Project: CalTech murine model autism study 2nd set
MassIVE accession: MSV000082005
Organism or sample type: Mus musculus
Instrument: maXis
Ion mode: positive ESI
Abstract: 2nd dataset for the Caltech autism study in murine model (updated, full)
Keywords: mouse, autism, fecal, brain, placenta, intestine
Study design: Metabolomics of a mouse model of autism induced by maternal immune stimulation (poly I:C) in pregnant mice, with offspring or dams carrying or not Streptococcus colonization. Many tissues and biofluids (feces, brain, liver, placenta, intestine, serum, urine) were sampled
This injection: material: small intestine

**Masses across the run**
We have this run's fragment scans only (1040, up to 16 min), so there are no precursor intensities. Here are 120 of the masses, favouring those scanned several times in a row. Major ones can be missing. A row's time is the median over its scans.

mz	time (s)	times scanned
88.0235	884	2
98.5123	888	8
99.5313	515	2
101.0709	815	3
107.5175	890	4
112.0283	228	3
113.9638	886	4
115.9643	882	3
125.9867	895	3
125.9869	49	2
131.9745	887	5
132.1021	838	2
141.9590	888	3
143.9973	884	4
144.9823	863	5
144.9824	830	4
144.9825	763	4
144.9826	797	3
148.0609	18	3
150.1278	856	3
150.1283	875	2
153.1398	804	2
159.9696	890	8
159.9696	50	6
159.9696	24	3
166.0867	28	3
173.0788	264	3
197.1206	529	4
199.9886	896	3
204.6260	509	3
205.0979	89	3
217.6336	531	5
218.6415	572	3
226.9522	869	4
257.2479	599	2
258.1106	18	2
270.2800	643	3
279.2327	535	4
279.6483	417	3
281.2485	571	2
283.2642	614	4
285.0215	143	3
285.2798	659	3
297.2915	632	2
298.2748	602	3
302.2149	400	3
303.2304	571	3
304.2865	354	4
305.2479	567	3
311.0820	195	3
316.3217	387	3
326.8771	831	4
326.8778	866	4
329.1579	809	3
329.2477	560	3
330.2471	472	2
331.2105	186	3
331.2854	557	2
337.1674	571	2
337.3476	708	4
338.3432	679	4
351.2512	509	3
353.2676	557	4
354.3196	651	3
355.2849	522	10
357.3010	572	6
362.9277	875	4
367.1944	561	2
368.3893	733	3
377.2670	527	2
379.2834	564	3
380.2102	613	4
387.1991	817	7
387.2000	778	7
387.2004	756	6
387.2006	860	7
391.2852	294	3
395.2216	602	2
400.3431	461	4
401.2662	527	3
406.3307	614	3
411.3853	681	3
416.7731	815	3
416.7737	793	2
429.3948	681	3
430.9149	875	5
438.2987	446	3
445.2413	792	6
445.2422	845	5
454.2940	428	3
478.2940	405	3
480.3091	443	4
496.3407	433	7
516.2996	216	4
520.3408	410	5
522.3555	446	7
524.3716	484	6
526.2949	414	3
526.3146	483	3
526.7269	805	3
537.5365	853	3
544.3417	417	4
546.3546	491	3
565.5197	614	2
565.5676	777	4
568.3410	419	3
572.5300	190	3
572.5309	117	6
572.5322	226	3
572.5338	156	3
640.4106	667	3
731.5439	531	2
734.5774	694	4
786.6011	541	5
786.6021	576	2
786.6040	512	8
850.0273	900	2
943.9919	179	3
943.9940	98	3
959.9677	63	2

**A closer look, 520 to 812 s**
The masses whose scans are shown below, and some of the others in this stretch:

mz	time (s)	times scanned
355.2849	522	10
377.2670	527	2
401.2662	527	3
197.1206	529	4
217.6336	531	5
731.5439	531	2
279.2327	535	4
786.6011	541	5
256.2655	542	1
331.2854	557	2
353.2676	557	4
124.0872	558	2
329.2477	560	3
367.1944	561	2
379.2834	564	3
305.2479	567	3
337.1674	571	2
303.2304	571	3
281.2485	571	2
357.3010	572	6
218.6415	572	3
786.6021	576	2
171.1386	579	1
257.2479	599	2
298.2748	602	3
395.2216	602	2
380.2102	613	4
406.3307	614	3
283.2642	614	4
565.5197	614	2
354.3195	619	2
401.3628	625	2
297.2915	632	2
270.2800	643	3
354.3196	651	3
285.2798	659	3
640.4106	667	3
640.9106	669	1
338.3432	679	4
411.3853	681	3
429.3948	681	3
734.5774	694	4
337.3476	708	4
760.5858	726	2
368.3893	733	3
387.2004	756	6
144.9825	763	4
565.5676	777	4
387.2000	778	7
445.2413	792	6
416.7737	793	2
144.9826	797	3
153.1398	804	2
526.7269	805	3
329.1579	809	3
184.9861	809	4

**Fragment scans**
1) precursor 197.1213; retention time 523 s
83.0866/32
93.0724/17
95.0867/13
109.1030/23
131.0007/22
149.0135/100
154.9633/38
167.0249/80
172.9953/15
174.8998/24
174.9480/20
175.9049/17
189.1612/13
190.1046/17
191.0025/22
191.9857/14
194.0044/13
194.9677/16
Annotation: No confident match or formula.

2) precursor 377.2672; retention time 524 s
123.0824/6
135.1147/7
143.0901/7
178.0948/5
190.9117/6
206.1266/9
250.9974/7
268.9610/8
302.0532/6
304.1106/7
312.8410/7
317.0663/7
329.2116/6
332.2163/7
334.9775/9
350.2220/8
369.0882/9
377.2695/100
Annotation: Ion formula probably C21H38NaO4+.

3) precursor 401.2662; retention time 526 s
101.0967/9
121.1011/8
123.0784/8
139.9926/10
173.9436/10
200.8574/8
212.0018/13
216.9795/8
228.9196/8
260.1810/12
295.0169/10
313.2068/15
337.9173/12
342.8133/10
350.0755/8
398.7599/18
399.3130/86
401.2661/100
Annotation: Ion formula probably C23H38NaO4+. This ion alone may not settle the call. Much of the strong signal is not assigned to this ion.

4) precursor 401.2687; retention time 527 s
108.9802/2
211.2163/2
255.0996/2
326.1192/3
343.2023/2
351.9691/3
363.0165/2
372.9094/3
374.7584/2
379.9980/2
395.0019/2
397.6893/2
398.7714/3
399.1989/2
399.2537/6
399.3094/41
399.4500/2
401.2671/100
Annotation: Ion formula probably C23H38NaO4+. This ion alone may not settle the call.

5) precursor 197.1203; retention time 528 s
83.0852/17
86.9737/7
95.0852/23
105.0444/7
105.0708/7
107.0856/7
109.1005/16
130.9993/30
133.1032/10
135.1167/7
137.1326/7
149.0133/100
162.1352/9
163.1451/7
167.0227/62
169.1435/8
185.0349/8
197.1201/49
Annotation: Unassigned.

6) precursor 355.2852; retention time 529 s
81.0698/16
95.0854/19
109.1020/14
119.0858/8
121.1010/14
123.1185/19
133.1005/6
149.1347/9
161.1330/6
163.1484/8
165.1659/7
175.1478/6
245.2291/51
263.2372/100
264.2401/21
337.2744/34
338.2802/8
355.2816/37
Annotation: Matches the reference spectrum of MG 18:2: C21H38O4, ion [M+H]+. The chain is known only by its carbons and double bonds.
Peaks: 81.0698 = C6H9+; 95.0854 = C7H11+; 109.1020 = C8H13+; 119.0858 = C9H11+; 121.1010 = C9H13+; 133.1005 = C10H13+; 161.1330 = C12H17+; 163.1484 = C12H19+ (loss of C9H20O4); 175.1478 = C13H19+; 263.2372 = C18H31O+ (loss of C3H8O3); 337.2744 = C21H37O3+ (loss of H2O); 355.2816 = C21H39O4+ (precursor)

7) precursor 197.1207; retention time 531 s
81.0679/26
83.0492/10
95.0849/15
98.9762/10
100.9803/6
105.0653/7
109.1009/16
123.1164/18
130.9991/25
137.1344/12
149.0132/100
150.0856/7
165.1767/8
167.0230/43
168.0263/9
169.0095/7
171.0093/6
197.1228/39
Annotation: No annotation.

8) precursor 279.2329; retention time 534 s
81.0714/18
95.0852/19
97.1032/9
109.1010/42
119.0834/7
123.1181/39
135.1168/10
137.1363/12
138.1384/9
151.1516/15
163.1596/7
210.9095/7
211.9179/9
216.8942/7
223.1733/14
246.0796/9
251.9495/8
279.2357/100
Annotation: Formula candidates: C18H31O2+, score 0.39.

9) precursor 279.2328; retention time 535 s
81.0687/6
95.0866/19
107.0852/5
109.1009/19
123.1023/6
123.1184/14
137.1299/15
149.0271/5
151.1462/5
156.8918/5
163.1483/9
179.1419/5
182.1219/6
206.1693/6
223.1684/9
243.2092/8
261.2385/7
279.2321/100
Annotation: The ion is C18H31O2+.

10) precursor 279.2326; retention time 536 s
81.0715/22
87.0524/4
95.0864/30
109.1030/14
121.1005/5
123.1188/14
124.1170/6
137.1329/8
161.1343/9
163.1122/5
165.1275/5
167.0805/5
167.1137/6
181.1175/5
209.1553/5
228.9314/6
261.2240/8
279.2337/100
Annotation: The ion is C18H31O2+. A better scan would help confirm this.

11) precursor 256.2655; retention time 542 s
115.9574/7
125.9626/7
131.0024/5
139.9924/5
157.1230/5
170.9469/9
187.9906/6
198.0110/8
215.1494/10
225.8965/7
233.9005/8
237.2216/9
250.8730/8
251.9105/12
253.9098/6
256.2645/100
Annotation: Ion formula probably C16H34NO+. A better scan would help confirm this.

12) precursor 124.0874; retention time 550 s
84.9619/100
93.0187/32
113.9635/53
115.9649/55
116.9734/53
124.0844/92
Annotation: Ion formula probably C6H10N3+.

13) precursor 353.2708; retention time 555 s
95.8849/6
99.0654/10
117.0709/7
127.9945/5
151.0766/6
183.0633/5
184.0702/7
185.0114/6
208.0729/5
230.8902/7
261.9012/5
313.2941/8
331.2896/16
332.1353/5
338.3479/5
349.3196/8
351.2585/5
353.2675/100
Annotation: No annotation.

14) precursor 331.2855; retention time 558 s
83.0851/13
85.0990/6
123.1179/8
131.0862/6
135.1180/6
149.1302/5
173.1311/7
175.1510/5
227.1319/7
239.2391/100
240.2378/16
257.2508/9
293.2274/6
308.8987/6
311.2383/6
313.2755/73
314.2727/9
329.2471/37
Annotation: A weak lead: MG 16:0, C19H38O4, [M+H]+. A better scan would help confirm this.
Peaks: 83.0851 = C6H11+; 123.1179 = C9H15+; 131.0862 = C10H11+; 135.1180 = C10H15+; 239.2391 = C16H31O+ (loss of C3H8O3); 313.2755 = C19H37O3+ (loss of H2O)

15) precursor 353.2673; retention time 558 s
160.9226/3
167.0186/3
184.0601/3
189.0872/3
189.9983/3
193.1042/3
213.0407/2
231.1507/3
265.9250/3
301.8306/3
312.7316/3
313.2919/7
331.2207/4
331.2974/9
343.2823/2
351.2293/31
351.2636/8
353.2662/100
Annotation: Appears at about the same time as scan 14, and together they fit one molecule, C19H38O4, as [M+H]+ there and [M+Na]+ here. That would make the ion C19H38NaO4+.

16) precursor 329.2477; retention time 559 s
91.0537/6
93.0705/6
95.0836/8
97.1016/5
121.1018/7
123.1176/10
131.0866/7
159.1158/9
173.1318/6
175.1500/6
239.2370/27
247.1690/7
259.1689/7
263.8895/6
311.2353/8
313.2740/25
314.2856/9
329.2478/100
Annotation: Ion formula probably C22H33O2+.

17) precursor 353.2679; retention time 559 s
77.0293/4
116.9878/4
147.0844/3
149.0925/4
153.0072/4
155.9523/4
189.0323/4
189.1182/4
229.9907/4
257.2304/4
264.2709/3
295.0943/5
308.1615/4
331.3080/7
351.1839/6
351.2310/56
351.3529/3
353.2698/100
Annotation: Elutes with scan 14, and the two masses fit one molecule, C19H38O4, as [M+H]+ there and [M+Na]+ here. So this ion is probably C19H38NaO4+.

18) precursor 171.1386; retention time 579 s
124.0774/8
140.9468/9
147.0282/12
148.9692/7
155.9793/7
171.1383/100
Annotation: Ion formula probably C10H19O2+.

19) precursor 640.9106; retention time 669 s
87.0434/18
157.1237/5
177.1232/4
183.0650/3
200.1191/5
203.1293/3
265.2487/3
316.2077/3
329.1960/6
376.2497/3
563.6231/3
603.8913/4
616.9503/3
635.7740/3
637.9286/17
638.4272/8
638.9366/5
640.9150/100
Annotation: Unknown.

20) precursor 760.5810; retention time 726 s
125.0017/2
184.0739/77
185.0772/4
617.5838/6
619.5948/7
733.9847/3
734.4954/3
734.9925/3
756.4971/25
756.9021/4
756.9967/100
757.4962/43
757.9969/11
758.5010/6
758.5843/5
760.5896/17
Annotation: The ion is C42H83NO8P+. Much of the strong signal is not assigned to this ion.

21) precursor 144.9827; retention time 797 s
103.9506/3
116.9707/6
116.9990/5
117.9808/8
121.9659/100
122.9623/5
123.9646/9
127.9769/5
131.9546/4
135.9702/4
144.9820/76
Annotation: Likely inorganic or metal-containing ion.

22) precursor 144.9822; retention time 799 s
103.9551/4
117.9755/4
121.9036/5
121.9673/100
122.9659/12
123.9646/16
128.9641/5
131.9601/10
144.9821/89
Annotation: Likely inorganic or metal-containing ion.

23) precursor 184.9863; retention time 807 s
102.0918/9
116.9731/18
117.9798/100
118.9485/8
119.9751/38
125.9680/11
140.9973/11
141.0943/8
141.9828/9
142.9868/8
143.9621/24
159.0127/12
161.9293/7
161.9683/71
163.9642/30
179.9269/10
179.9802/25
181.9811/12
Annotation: Likely inorganic or metal-containing ion.

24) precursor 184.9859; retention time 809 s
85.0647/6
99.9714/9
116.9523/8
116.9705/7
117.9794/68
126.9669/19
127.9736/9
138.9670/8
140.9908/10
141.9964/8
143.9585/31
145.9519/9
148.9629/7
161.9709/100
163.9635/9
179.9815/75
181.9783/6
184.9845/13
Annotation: Likely inorganic or metal-containing ion.

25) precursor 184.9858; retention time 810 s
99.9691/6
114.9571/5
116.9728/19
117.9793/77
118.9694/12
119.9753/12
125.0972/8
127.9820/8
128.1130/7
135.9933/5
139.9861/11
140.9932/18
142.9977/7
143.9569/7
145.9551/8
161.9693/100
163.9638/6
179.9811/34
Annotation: Likely inorganic or metal-containing ion.

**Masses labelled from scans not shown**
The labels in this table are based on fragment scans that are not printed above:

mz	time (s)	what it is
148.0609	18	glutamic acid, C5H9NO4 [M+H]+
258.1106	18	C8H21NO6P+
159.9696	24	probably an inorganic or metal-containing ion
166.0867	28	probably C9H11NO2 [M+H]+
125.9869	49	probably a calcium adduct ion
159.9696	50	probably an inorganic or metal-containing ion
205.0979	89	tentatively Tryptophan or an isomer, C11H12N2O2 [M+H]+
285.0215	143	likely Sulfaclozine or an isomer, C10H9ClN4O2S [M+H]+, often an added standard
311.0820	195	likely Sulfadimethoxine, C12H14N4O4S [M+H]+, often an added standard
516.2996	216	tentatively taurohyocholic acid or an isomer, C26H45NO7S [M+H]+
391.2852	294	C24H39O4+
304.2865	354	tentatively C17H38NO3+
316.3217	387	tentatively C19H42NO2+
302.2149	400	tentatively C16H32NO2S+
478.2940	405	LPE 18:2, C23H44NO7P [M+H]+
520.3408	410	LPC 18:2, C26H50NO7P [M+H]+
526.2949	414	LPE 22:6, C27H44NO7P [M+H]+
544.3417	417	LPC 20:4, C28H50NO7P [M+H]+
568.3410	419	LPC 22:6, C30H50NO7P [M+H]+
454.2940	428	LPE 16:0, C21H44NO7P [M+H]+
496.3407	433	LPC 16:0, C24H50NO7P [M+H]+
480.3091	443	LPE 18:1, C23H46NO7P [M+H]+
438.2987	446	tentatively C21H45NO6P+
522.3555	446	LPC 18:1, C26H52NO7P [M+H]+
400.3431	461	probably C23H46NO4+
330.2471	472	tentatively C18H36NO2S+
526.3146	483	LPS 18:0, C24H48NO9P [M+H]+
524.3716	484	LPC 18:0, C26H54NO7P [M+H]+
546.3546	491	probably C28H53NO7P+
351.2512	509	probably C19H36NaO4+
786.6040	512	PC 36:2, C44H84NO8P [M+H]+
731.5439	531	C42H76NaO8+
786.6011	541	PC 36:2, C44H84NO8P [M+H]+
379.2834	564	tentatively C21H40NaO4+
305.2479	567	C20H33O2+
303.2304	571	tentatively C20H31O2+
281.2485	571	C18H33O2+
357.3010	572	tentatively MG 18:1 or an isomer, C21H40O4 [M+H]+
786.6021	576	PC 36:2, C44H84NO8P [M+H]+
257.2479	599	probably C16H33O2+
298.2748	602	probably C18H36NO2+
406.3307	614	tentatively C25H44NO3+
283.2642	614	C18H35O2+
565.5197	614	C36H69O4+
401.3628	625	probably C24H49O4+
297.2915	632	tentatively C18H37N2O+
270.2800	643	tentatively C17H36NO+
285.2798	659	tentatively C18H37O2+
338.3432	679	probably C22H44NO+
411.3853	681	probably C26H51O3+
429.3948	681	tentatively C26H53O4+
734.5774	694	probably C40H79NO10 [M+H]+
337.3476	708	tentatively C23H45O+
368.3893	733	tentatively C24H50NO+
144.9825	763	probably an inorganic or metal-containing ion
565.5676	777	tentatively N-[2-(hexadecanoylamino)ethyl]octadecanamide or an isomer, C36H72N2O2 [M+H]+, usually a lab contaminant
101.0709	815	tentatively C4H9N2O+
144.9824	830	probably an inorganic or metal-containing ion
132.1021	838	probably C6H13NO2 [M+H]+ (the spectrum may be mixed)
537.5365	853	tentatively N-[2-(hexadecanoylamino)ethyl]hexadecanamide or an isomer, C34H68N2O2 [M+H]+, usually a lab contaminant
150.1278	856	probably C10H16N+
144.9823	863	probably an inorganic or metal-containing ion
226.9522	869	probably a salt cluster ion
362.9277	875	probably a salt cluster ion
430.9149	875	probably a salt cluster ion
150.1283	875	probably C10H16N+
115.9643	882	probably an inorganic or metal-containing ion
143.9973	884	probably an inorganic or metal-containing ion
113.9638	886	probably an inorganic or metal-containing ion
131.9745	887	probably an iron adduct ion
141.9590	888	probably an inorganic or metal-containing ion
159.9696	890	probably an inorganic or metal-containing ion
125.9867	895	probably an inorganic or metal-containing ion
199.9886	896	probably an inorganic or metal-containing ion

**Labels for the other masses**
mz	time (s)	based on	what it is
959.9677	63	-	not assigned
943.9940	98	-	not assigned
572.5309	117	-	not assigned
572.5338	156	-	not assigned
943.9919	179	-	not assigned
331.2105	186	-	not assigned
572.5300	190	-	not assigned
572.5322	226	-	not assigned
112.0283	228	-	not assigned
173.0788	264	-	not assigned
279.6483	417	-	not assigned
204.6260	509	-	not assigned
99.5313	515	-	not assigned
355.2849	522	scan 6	putatively MG 18:2, C21H38O4 [M+H]+
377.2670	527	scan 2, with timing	probably [M+Na]+ of the molecule that gives 355.2849 (putatively MG 18:2)
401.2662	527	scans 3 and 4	tentatively C23H38NaO4+ (the spectrum may be mixed)
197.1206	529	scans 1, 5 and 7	not assigned
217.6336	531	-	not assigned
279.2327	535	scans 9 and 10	probably C18H31O2+
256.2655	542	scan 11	tentatively C16H34NO+
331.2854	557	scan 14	tentatively MG 16:0, C19H38O4 [M+H]+
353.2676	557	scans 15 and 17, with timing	probably [M+Na]+ of the molecule that gives 331.2854 (tentatively MG 16:0)
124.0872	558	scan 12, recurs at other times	tentatively C6H10N3+ (perhaps background, or a peak's tail)
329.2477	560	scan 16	tentatively C22H33O2+
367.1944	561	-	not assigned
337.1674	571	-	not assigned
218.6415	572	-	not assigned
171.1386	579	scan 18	tentatively C10H19O2+
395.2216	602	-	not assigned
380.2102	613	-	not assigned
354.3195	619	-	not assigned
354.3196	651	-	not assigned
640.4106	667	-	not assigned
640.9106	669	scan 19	not assigned
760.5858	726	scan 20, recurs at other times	probably C42H83NO8P+ (the spectrum may be mixed) (perhaps background, or a peak's tail)
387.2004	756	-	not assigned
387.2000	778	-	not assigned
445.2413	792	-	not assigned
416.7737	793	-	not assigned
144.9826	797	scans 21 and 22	probably an inorganic or metal-containing ion
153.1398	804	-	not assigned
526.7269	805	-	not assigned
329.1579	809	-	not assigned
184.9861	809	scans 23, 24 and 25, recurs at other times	probably an inorganic or metal-containing ion (perhaps background, or a peak's tail)
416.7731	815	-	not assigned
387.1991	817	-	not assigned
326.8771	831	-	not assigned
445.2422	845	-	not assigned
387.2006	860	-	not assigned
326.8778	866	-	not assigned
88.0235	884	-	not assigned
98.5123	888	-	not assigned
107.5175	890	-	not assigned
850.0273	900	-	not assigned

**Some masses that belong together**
- At 522 s, 2 masses probably come from one molecule, putatively MG 18:2 (C21H38O4): 355.2849 [M+H]+ and 377.2670 [M+Na]+.
- At 557 s, 2 masses probably come from one molecule, tentatively MG 16:0 (C19H38O4): 331.2854 [M+H]+ and 353.2676 [M+Na]+.